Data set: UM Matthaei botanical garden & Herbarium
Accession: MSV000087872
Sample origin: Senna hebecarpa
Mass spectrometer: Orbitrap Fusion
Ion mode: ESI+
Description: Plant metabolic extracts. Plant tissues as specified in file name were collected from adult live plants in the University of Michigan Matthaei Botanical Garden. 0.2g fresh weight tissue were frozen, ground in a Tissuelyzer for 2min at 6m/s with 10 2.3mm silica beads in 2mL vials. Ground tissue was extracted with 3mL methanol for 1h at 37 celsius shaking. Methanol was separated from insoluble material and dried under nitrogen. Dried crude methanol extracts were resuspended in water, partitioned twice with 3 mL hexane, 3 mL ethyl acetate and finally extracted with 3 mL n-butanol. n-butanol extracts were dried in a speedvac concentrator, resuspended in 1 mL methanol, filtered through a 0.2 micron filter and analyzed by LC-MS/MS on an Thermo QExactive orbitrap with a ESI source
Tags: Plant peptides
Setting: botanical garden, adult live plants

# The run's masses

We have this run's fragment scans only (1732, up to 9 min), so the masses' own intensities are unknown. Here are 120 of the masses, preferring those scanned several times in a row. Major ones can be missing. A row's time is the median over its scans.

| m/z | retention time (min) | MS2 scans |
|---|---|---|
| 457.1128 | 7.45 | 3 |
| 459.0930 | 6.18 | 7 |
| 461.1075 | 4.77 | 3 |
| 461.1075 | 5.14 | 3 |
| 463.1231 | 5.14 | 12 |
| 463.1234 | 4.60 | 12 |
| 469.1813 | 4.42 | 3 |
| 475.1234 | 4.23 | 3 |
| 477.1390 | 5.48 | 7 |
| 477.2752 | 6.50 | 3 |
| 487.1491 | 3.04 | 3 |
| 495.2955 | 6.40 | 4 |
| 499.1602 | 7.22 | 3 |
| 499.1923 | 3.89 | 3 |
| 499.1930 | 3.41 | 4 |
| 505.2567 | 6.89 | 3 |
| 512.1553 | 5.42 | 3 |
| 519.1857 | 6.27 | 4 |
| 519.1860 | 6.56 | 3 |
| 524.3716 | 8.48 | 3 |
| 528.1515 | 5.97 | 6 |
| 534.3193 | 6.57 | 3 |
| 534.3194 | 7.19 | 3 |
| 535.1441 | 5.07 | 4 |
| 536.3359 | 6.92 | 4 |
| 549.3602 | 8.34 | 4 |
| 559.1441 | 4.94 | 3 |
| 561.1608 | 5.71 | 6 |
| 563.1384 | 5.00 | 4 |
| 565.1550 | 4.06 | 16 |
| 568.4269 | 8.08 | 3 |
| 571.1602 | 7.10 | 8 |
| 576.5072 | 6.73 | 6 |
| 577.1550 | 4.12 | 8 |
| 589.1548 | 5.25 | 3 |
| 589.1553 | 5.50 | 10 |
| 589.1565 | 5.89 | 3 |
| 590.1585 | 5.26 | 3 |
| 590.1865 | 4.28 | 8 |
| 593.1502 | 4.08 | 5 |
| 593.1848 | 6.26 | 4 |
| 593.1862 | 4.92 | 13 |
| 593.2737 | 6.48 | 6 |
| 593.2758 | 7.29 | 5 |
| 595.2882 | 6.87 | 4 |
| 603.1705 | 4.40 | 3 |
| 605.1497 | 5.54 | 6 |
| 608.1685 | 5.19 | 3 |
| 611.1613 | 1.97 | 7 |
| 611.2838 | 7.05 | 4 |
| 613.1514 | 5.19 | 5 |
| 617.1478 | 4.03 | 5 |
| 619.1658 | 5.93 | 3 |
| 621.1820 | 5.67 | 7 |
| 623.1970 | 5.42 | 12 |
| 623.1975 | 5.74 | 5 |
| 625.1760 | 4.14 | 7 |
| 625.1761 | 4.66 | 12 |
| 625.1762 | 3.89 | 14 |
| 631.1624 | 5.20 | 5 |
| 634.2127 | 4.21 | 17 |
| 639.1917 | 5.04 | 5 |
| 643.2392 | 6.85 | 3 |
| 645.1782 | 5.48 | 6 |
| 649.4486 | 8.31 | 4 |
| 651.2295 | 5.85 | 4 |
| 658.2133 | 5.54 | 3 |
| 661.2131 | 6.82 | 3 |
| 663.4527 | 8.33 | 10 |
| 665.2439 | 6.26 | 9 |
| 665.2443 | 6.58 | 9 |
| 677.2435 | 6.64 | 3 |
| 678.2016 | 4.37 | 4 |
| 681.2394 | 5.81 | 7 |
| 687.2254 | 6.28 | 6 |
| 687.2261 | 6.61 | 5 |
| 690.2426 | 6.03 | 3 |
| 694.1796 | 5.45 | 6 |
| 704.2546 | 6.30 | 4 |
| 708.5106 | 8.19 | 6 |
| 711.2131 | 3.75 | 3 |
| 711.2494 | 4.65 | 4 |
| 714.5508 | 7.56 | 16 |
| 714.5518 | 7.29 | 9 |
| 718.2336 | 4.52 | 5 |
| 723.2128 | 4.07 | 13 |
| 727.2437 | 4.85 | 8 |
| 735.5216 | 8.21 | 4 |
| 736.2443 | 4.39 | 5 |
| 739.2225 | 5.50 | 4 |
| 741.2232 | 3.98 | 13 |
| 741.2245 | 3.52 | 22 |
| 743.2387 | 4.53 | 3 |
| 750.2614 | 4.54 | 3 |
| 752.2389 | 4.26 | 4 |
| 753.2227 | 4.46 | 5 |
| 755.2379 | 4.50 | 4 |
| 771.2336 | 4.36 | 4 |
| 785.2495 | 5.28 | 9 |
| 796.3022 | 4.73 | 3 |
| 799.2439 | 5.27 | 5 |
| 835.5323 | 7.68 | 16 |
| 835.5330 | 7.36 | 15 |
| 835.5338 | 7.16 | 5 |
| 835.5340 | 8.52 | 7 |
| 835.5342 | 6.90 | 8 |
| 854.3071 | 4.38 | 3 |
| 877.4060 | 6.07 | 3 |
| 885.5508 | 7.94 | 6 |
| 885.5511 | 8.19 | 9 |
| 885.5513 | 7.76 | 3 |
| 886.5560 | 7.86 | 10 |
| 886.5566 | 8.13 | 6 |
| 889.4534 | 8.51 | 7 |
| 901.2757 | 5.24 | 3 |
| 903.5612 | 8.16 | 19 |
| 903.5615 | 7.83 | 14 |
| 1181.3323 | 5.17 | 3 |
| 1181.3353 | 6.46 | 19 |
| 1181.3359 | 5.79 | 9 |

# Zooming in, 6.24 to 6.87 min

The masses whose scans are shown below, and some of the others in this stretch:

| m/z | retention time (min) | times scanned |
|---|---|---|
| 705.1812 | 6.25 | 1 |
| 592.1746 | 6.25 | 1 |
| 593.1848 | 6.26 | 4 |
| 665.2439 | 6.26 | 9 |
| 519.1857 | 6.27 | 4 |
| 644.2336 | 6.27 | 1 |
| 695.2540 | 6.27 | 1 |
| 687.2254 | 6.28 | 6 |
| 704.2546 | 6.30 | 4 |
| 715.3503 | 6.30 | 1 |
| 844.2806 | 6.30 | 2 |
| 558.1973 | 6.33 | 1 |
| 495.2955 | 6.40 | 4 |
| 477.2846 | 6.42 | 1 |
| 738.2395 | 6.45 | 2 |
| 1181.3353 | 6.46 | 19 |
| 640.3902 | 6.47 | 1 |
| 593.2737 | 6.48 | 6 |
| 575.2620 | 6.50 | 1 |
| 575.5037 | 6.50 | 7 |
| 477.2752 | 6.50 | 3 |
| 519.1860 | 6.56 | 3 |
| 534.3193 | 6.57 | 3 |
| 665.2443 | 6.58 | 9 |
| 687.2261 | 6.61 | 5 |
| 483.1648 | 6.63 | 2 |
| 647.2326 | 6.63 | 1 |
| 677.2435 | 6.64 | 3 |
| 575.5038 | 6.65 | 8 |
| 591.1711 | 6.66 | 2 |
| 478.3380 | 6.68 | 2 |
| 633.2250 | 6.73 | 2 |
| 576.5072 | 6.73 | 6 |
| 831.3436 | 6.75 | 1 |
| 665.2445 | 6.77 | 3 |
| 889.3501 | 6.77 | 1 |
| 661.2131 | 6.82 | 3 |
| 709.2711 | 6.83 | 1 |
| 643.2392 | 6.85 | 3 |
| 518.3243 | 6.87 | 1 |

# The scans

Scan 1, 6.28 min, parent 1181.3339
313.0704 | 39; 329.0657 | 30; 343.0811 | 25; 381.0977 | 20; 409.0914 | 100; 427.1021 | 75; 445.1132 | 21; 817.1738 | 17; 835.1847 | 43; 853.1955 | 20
Best ion formula, uncertain: C56H61O28+.
Peaks:
- 313.0704 = C17H13O6+
- 329.0657 = C17H13O7+
- 343.0811 = C18H15O7+
- 381.0977 = C21H17O7+
- 409.0914 = C22H17O8+
- 427.1021 = C22H19O9+
- 445.1132 = C22H21O10+
- 835.1847 = C44H35O17+
- 853.1955 = C44H37O18+

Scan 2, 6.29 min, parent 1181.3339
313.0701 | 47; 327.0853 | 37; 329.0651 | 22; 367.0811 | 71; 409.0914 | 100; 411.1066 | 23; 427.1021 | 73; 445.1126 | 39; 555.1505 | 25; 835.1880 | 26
Best ion formula, uncertain: C56H61O28+. This scan alone may not settle the call.
Peaks:
- 313.0701 = C17H13O6+
- 327.0853 = C18H15O6+
- 329.0651 = C17H13O7+
- 367.0811 = C20H15O7+
- 409.0914 = C22H17O8+
- 411.1066 = C22H19O8+
- 427.1021 = C22H19O9+
- 445.1126 = C22H21O10+
- 835.1880 = C44H35O17+

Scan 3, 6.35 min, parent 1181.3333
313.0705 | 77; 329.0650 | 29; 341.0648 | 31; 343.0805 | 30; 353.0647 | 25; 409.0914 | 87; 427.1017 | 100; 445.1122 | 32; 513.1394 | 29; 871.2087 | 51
Best ion formula, uncertain: C56H61O28+.
Peaks:
- 313.0705 = C17H13O6+
- 329.0650 = C17H13O7+
- 341.0648 = C18H13O7+
- 343.0805 = C18H15O7+
- 353.0647 = C19H13O7+
- 409.0914 = C22H17O8+
- 427.1017 = C22H19O9+
- 445.1122 = C22H21O10+
- 513.1394 = C26H25O11+
- 871.2087 = C44H39O19+

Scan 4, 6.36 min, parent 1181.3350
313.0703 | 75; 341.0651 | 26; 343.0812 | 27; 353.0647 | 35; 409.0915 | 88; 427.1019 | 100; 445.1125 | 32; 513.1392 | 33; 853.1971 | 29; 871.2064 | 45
Best ion formula, uncertain: C56H61O28+.
Peaks:
- 313.0703 = C17H13O6+
- 341.0651 = C18H13O7+
- 343.0812 = C18H15O7+
- 353.0647 = C19H13O7+
- 409.0915 = C22H17O8+
- 427.1019 = C22H19O9+
- 445.1125 = C22H21O10+
- 513.1392 = C26H25O11+
- 853.1971 = C44H37O18+
- 871.2064 = C44H39O19+

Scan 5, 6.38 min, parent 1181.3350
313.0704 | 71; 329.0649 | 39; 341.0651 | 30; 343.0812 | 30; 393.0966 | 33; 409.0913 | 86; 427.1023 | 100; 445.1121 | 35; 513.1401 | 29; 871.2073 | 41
Best ion formula, uncertain: C56H61O28+.
Peaks:
- 313.0704 = C17H13O6+
- 329.0649 = C17H13O7+
- 341.0651 = C18H13O7+
- 343.0812 = C18H15O7+
- 393.0966 = C22H17O7+
- 409.0913 = C22H17O8+
- 427.1023 = C22H19O9+
- 445.1121 = C22H21O10+
- 513.1401 = C26H25O11+
- 871.2073 = C44H39O19+

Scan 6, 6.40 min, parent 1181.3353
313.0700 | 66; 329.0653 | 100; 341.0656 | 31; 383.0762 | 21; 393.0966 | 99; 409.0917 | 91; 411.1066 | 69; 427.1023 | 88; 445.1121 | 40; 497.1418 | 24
Best ion formula, uncertain: C56H61O28+.
Peaks:
- 313.0700 = C17H13O6+
- 329.0653 = C17H13O7+
- 341.0656 = C18H13O7+
- 383.0762 = C20H15O8+
- 393.0966 = C22H17O7+
- 409.0917 = C22H17O8+
- 411.1066 = C22H19O8+
- 427.1023 = C22H19O9+
- 445.1121 = C22H21O10+

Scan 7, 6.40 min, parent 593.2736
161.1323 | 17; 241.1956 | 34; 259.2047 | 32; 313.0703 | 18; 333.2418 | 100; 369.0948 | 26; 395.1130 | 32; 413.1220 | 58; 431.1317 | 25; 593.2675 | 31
Probably LPI 18:4, C27H45O12P, as [M+H]+.
Peaks:
- 161.1323 = C12H17+
- 241.1956 = C18H25+
- 259.2047 = C18H27O+
- 313.0703 = C17H13O6+
- 333.2418 = C21H33O3+
- 369.0948 = C13H22O10P+
- 413.1220 = C15H26O11P+
- 431.1317 = C15H28O12P+
- 593.2675 = C27H46O12P+ precursor

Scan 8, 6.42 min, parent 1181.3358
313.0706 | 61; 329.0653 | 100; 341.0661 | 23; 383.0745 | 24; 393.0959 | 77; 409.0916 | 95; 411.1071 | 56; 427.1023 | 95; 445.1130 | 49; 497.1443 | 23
Best ion formula, uncertain: C56H61O28+.
Peaks:
- 313.0706 = C17H13O6+
- 329.0653 = C17H13O7+
- 341.0661 = C18H13O7+
- 393.0959 = C22H17O7+
- 409.0916 = C22H17O8+
- 411.1071 = C22H19O8+
- 427.1023 = C22H19O9+
- 445.1130 = C22H21O10+
- 497.1443 = C26H25O10+

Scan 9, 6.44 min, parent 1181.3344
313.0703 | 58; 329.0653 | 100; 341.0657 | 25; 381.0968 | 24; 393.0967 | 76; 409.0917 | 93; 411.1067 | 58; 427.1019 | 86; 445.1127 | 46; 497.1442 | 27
Best ion formula, uncertain: C56H61O28+.
Peaks:
- 313.0703 = C17H13O6+
- 329.0653 = C17H13O7+
- 341.0657 = C18H13O7+
- 381.0968 = C21H17O7+
- 393.0967 = C22H17O7+
- 409.0917 = C22H17O8+
- 411.1067 = C22H19O8+
- 427.1019 = C22H19O9+
- 445.1127 = C22H21O10+
- 497.1442 = C26H25O10+

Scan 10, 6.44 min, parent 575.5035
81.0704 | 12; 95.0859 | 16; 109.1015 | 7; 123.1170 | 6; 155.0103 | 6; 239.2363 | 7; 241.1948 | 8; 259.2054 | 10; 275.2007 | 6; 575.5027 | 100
Best ion formula, uncertain: C37H67O4+.
Peaks:
- 81.0704 = C6H9+
- 95.0859 = C7H11+
- 109.1015 = C8H13+
- 123.1170 = C9H15+
- 239.2363 = C16H31O+
- 241.1948 = C18H25+
- 259.2054 = C18H27O+
- 275.2007 = C18H27O2+
- 575.5027 = C37H67O4+ precursor

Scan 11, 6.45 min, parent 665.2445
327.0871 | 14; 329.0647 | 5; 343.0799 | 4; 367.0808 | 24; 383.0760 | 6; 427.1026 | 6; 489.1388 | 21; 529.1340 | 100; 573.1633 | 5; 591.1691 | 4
Best ion formula, uncertain: C32H41O15+. This scan alone may not settle the call. Much of the strong signal is not assigned to this ion.

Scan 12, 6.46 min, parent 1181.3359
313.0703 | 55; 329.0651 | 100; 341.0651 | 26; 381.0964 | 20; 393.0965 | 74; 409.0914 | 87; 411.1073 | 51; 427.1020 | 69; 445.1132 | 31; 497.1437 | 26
Best ion formula, uncertain: C56H61O28+.
Peaks:
- 313.0703 = C17H13O6+
- 329.0651 = C17H13O7+
- 341.0651 = C18H13O7+
- 381.0964 = C21H17O7+
- 393.0965 = C22H17O7+
- 409.0914 = C22H17O8+
- 411.1073 = C22H19O8+
- 427.1020 = C22H19O9+
- 445.1132 = C22H21O10+
- 497.1437 = C26H25O10+

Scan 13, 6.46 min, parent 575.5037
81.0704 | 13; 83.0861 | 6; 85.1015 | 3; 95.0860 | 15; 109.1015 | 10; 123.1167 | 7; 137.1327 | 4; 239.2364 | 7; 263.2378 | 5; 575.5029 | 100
Best ion formula, uncertain: C37H67O4+. This scan alone may not settle the call.
Peaks:
- 81.0704 = C6H9+
- 83.0861 = C6H11+
- 85.1015 = C6H13+
- 95.0860 = C7H11+
- 109.1015 = C8H13+
- 123.1167 = C9H15+
- 137.1327 = C10H17+
- 239.2364 = C16H31O+
- 263.2378 = C18H31O+
- 575.5029 = C37H67O4+ precursor

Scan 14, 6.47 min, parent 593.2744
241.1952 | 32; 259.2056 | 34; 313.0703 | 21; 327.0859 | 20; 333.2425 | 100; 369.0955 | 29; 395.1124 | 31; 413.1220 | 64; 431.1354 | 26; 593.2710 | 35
Probably LPI 18:4, C27H45O12P, as [M+H]+.
Peaks:
- 241.1952 = C18H25+
- 259.2056 = C18H27O+
- 313.0703 = C17H13O6+
- 327.0859 = C11H20O9P+
- 333.2425 = C21H33O3+
- 369.0955 = C13H22O10P+
- 395.1124 = C15H24O10P+
- 413.1220 = C15H26O11P+
- 593.2710 = C27H46O12P+ precursor

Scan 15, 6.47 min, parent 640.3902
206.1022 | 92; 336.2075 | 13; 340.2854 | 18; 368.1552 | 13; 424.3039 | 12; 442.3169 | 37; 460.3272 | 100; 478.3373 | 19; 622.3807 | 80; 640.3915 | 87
Likely formula C30H57NO13 ([M+H]+, ion C30H58NO13+).
Peaks:
- 206.1022 = C8H16NO5+
- 336.2075 = C23H28O2+•
- 340.2854 = C20H38NO3+
- 368.1552 = C14H26NO10+
- 442.3169 = C24H44NO6+
- 460.3272 = C24H46NO7+
- 478.3373 = C24H48NO8+
- 622.3807 = C30H56NO12+ (H2O lost)
- 640.3915 = C30H58NO13+ precursor
Possible structures for C30H57NO13 [M+H]+ (probability):
- CCCCCCCCCCCCC(O)C=CC(O)C(N)C(O)C1OC(CO)C(OC2OC(CO)C(O)C(O)C2O)C(O)C1O (0.08)
- CCCCCCCCCCCCCC=CC(O)C(N)C(O)C1(CO)OC(OC2C(CO)OC(O)C(O)C2O)C(O)C(O)C1O (0.06)
- other (0.86)

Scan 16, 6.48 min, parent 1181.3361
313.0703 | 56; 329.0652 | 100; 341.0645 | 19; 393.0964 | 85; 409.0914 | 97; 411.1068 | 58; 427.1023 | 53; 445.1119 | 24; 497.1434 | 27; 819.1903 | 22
Best ion formula, uncertain: C56H61O28+.
Peaks:
- 313.0703 = C17H13O6+
- 329.0652 = C17H13O7+
- 341.0645 = C18H13O7+
- 393.0964 = C22H17O7+
- 409.0914 = C22H17O8+
- 411.1068 = C22H19O8+
- 427.1023 = C22H19O9+
- 445.1119 = C22H21O10+
- 497.1434 = C26H25O10+
- 819.1903 = C44H35O16+

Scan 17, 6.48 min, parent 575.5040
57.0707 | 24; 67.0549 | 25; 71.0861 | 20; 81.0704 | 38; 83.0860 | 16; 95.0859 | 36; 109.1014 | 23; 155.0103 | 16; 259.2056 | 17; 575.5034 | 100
Likely formula C37H68O5 ([M+H-H2O]+, ion C37H67O4+). Class: Glycerolipids.
Peaks:
- 57.0707 = C4H9+
- 67.0549 = C5H7+
- 71.0861 = C5H11+
- 81.0704 = C6H9+
- 83.0860 = C6H11+
- 95.0859 = C7H11+
- 109.1014 = C8H13+
- 259.2056 = C18H27O+
- 575.5034 = C37H67O4+ precursor

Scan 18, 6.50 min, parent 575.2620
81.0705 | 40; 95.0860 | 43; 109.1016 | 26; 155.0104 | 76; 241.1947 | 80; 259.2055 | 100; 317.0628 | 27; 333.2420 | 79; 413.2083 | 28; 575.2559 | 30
Appears at about the same time as scan 7, and together they fit one molecule, C27H45O12P, as [M+H]+ there and [M+H-H2O]+ here. Probably LPI 18:4, C27H45O12P, as [M+H-H2O]+.
Peaks:
- 81.0705 = C6H9+
- 95.0860 = C7H11+
- 109.1016 = C8H13+
- 155.0104 = C3H8O5P+
- 241.1947 = C18H25+
- 259.2055 = C18H27O+
- 317.0628 = C9H18O10P+
- 333.2420 = C21H33O3+
- 413.2083 = C21H34O6P+
- 575.2559 = C27H44O11P+ precursor

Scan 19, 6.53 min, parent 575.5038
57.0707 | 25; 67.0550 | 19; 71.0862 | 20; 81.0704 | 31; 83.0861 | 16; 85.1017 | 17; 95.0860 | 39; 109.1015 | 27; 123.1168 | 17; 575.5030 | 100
Likely formula C37H68O5 ([M+H-H2O]+, ion C37H67O4+). Class: Glycerolipids.
Peaks:
- 57.0707 = C4H9+
- 67.0550 = C5H7+
- 71.0862 = C5H11+
- 81.0704 = C6H9+
- 83.0861 = C6H11+
- 85.1017 = C6H13+
- 95.0860 = C7H11+
- 109.1015 = C8H13+
- 123.1168 = C9H15+
- 575.5030 = C37H67O4+ precursor

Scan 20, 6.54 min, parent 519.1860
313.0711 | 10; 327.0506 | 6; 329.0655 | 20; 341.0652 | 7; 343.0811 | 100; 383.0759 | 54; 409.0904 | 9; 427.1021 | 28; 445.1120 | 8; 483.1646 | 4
Likely formula C26H30O11 ([M+H]+, ion C26H31O11+). Class: Flavonoids.
Peaks:
- 313.0711 = C17H13O6+
- 327.0506 = C17H11O7+
- 329.0655 = C17H13O7+
- 341.0652 = C18H13O7+
- 343.0811 = C18H15O7+
- 445.1120 = C22H21O10+ (C4H10O lost)

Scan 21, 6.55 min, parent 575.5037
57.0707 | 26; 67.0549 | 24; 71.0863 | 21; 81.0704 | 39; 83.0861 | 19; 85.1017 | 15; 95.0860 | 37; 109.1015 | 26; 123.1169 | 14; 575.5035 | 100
Likely formula C37H68O5 ([M+H-H2O]+, ion C37H67O4+). Class: Glycerolipids.
Peaks:
- 57.0707 = C4H9+
- 67.0549 = C5H7+
- 71.0863 = C5H11+
- 81.0704 = C6H9+
- 83.0861 = C6H11+
- 85.1017 = C6H13+
- 95.0860 = C7H11+
- 109.1015 = C8H13+
- 123.1169 = C9H15+
- 575.5035 = C37H67O4+ precursor

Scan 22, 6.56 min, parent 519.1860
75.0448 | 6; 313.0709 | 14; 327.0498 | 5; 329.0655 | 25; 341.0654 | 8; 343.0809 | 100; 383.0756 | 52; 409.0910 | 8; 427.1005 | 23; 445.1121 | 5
Likely formula C26H30O11 ([M+H]+, ion C26H31O11+). Class: Flavonoids.
Peaks:
- 75.0448 = C3H7O2+
- 313.0709 = C17H13O6+
- 327.0498 = C17H11O7+
- 329.0655 = C17H13O7+
- 341.0654 = C18H13O7+
- 343.0809 = C18H15O7+
- 445.1121 = C22H21O10+ (C4H10O lost)

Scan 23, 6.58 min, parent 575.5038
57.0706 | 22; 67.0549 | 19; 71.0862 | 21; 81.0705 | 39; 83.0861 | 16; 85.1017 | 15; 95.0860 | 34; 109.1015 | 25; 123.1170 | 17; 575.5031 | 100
Likely formula C37H68O5 ([M+H-H2O]+, ion C37H67O4+). Class: Glycerolipids.
Peaks:
- 57.0706 = C4H9+
- 67.0549 = C5H7+
- 71.0862 = C5H11+
- 81.0705 = C6H9+
- 83.0861 = C6H11+
- 85.1017 = C6H13+
- 95.0860 = C7H11+
- 109.1015 = C8H13+
- 123.1170 = C9H15+
- 575.5031 = C37H67O4+ precursor

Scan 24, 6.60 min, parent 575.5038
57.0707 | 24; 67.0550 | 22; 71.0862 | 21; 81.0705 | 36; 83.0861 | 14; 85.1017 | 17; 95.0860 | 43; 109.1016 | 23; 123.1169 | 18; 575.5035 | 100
Likely formula C37H68O5 ([M+H-H2O]+, ion C37H67O4+). Class: Glycerolipids.
Peaks:
- 57.0707 = C4H9+
- 67.0550 = C5H7+
- 71.0862 = C5H11+
- 81.0705 = C6H9+
- 83.0861 = C6H11+
- 85.1017 = C6H13+
- 95.0860 = C7H11+
- 109.1016 = C8H13+
- 123.1169 = C9H15+
- 575.5035 = C37H67O4+ precursor

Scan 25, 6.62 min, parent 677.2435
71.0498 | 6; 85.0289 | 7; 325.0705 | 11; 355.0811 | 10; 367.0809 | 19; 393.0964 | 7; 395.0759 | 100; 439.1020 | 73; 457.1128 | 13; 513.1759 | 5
Likely formula C33H40O15 ([M+H]+, ion C33H41O15+). Class: Flavonoids.
Peaks:
- 71.0498 = C4H7O+
- 85.0289 = C4H5O2+
- 325.0705 = C18H13O6+
- 355.0811 = C19H15O7+
- 367.0809 = C20H15O7+
- 393.0964 = C22H17O7+
- 395.0759 = C21H15O8+
- 439.1020 = C23H19O9+
- 457.1128 = C23H21O10+
- 513.1759 = C27H29O10+

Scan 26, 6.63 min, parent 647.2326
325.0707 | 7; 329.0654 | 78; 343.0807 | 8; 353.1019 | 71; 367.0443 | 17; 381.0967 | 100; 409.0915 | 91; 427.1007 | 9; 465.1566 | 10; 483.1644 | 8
Likely formula C32H38O14 ([M+H]+, ion C32H39O14+). Class: Flavonoids.
Peaks:
- 325.0707 = C18H13O6+
- 329.0654 = C17H13O7+
- 343.0807 = C18H15O7+
- 353.1019 = C20H17O6+
- 367.0443 = C19H11O8+
- 381.0967 = C21H17O7+
- 409.0915 = C22H17O8+
- 427.1007 = C22H19O9+
- 465.1566 = C26H25O8+
- 483.1644 = C26H27O9+

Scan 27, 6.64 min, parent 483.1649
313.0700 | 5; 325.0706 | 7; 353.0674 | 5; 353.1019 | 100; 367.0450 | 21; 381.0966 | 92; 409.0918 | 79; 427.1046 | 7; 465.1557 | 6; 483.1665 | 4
Elutes with scan 20, and together they fit one molecule, C26H30O11, as [M+H]+ there and [M+H-2H2O]+ here. That would make the ion C26H27O9+.
Peaks:
- 313.0700 = C17H13O6+
- 325.0706 = C18H13O6+
- 353.0674 = C19H13O7+
- 353.1019 = C20H17O6+
- 367.0450 = C19H11O8+
- 381.0966 = C21H17O7+
- 409.0918 = C22H17O8+ (C4H10O lost)
- 427.1046 = C22H19O9+ (C4H8 lost)
- 465.1557 = C26H25O8+ (H2O lost)
- 483.1665 = C26H27O9+ precursor

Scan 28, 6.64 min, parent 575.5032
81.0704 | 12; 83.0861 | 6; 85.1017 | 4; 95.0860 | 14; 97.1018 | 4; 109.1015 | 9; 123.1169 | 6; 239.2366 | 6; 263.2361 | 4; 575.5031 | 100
Level 4: C37H67O4+.
Peaks:
- 81.0704 = C6H9+
- 83.0861 = C6H11+
- 85.1017 = C6H13+
- 95.0860 = C7H11+
- 97.1018 = C7H13+
- 109.1015 = C8H13+
- 123.1169 = C9H15+
- 239.2366 = C16H31O+
- 263.2361 = C18H31O+
- 575.5031 = C37H67O4+ precursor

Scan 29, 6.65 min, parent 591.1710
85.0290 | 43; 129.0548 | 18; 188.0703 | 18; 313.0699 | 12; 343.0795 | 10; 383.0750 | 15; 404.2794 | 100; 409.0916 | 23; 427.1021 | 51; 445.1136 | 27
Likely formula C28H30O14 ([M+H]+, ion C28H31O14+).
Peaks:
- 85.0290 = C4H5O2+
- 129.0548 = C6H9O3+
- 313.0699 = C17H13O6+
- 383.0750 = C20H15O8+
- 409.0916 = C22H17O8+
- 427.1021 = C22H19O9+
- 445.1136 = C22H21O10+
Possible structures for C28H30O14 [M+H]+ (probability):
- COc1cc(-c2cc(=O)c3c(O)c(C4OC(C)C(O)C(=O)C4OC4OC(C)C(O)C(O)C4O)c(O)cc3o2)ccc1O (in silico) (0.12)
- other (0.88)

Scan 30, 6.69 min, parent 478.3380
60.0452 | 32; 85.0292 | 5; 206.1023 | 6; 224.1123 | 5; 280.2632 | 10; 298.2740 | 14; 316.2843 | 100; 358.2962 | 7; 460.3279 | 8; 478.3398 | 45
The ion is C24H48NO8+.
Peaks:
- 60.0452 = C2H6NO+
- 85.0292 = C4H5O2+
- 206.1023 = C8H16NO5+
- 224.1123 = C8H18NO6+
- 280.2632 = C18H34NO+
- 298.2740 = C18H36NO2+
- 316.2843 = C18H38NO3+
- 358.2962 = C20H40NO4+
- 460.3279 = C24H46NO7+ (H2O lost)
- 478.3398 = C24H48NO8+ precursor

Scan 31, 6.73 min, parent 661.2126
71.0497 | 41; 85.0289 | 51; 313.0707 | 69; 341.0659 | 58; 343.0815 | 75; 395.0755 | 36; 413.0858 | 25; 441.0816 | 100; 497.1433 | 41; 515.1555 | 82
Likely formula C32H36O15 ([M+H]+, ion C32H37O15+). Class: Flavonoids.
Peaks:
- 71.0497 = C4H7O+
- 85.0289 = C4H5O2+
- 313.0707 = C17H13O6+
- 341.0659 = C18H13O7+
- 343.0815 = C18H15O7+
- 395.0755 = C21H15O8+
- 413.0858 = C21H17O9+
- 441.0816 = C22H17O10+
- 497.1433 = C26H25O10+
- 515.1555 = C26H27O11+

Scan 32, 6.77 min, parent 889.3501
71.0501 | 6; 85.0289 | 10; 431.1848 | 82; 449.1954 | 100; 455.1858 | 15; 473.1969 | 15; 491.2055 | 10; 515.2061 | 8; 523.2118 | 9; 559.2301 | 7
Small ions: 85.0289 C4H5O2+, 71.0501 C4H7O+. No formula scored well. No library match.

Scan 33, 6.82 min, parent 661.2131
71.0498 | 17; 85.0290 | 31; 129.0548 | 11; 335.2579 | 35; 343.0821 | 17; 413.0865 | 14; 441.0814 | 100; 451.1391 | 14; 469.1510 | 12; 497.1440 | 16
Likely formula C32H36O15 ([M+H]+, ion C32H37O15+).
Peaks:
- 71.0498 = C4H7O+
- 85.0290 = C4H5O2+
- 129.0548 = C6H9O3+
- 343.0821 = C18H15O7+
- 413.0865 = C21H17O9+
- 441.0814 = C22H17O10+
- 451.1391 = C25H23O8+
- 469.1510 = C25H25O9+
- 497.1440 = C26H25O10+

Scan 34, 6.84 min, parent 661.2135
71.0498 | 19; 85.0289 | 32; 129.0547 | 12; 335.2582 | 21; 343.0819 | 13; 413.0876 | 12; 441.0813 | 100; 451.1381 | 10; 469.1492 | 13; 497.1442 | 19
Likely formula C32H36O15 ([M+H]+, ion C32H37O15+).
Peaks:
- 71.0498 = C4H7O+
- 85.0289 = C4H5O2+
- 129.0547 = C6H9O3+
- 343.0819 = C18H15O7+
- 413.0876 = C21H17O9+
- 441.0813 = C22H17O10+
- 451.1381 = C25H23O8+
- 469.1492 = C25H25O9+
- 497.1442 = C26H25O10+

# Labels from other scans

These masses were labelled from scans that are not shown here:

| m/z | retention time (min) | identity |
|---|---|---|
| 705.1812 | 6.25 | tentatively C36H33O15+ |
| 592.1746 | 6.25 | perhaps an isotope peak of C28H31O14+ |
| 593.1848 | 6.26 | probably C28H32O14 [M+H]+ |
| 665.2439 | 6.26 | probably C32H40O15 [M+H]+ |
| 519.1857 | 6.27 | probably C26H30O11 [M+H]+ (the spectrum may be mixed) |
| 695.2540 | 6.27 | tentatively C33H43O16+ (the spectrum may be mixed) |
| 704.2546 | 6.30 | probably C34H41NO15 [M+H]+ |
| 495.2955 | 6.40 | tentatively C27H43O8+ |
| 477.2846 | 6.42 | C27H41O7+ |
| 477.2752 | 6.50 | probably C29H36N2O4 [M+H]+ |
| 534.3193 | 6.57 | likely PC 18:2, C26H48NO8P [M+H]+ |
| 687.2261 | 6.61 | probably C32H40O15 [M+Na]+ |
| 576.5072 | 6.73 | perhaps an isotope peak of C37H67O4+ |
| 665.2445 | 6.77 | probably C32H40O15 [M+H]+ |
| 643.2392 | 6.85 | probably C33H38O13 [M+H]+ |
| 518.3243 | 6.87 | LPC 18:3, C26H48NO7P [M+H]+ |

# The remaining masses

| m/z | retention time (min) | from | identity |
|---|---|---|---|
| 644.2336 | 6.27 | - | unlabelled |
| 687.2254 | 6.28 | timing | probably [M+Na]+ of the molecule that gives 665.2439 (C32H40O15) |
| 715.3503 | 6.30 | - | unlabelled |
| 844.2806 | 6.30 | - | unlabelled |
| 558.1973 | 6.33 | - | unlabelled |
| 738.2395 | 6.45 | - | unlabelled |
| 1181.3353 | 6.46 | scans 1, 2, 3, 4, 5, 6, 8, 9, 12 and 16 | tentatively C56H61O28+ |
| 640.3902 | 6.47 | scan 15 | probably C30H57NO13 [M+H]+ |
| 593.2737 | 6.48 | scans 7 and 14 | likely LPI 18:4, C27H45O12P [M+H]+ |
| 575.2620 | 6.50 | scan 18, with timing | probably [M+H-H2O]+ of the molecule that gives 593.2737 (likely LPI 18:4) |
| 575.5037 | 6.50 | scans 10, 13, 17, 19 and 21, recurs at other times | probably C37H68O5 [M+H-H2O]+ (perhaps background, or a peak's tail) |
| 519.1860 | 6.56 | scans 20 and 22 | probably C26H30O11 [M+H]+ |
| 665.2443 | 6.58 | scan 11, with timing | probably [M+H]+ of the molecule that gives 687.2261 (C32H40O15) |
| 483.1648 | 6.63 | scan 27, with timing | probably [M+H-2H2O]+ of the molecule that gives 519.1860 (C26H30O11) |
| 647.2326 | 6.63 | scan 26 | probably C32H38O14 [M+H]+ |
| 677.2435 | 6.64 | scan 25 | probably C33H40O15 [M+H]+ |
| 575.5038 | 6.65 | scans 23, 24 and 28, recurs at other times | probably C37H68O5 [M+H-H2O]+ (perhaps background, or a peak's tail) |
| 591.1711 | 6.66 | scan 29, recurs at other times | probably C28H30O14 [M+H]+ (perhaps background, or a peak's tail) |
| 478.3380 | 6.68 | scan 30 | C24H48NO8+ |
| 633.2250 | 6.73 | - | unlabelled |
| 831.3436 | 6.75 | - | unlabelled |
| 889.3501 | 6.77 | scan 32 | unlabelled |
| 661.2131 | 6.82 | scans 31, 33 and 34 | probably C32H36O15 [M+H]+ |
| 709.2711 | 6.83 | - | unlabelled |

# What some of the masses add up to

- At 6.26 min, 2 masses probably come from one molecule, C32H40O15: 665.2439 [M+H]+ and 687.2254 [M+Na]+.
- At 6.48 min, 2 masses probably come from one molecule, likely LPI 18:4 (C27H45O12P): 593.2737 [M+H]+ and 575.2620 [M+H-H2O]+.
- At 6.56 min, 2 masses probably come from one molecule, C26H30O11: 519.1860 [M+H]+ and 483.1648 [M+H-2H2O]+.
- At 6.61 min, 2 masses probably come from one molecule, C32H40O15: 687.2261 [M+Na]+ and 665.2443 [M+H]+.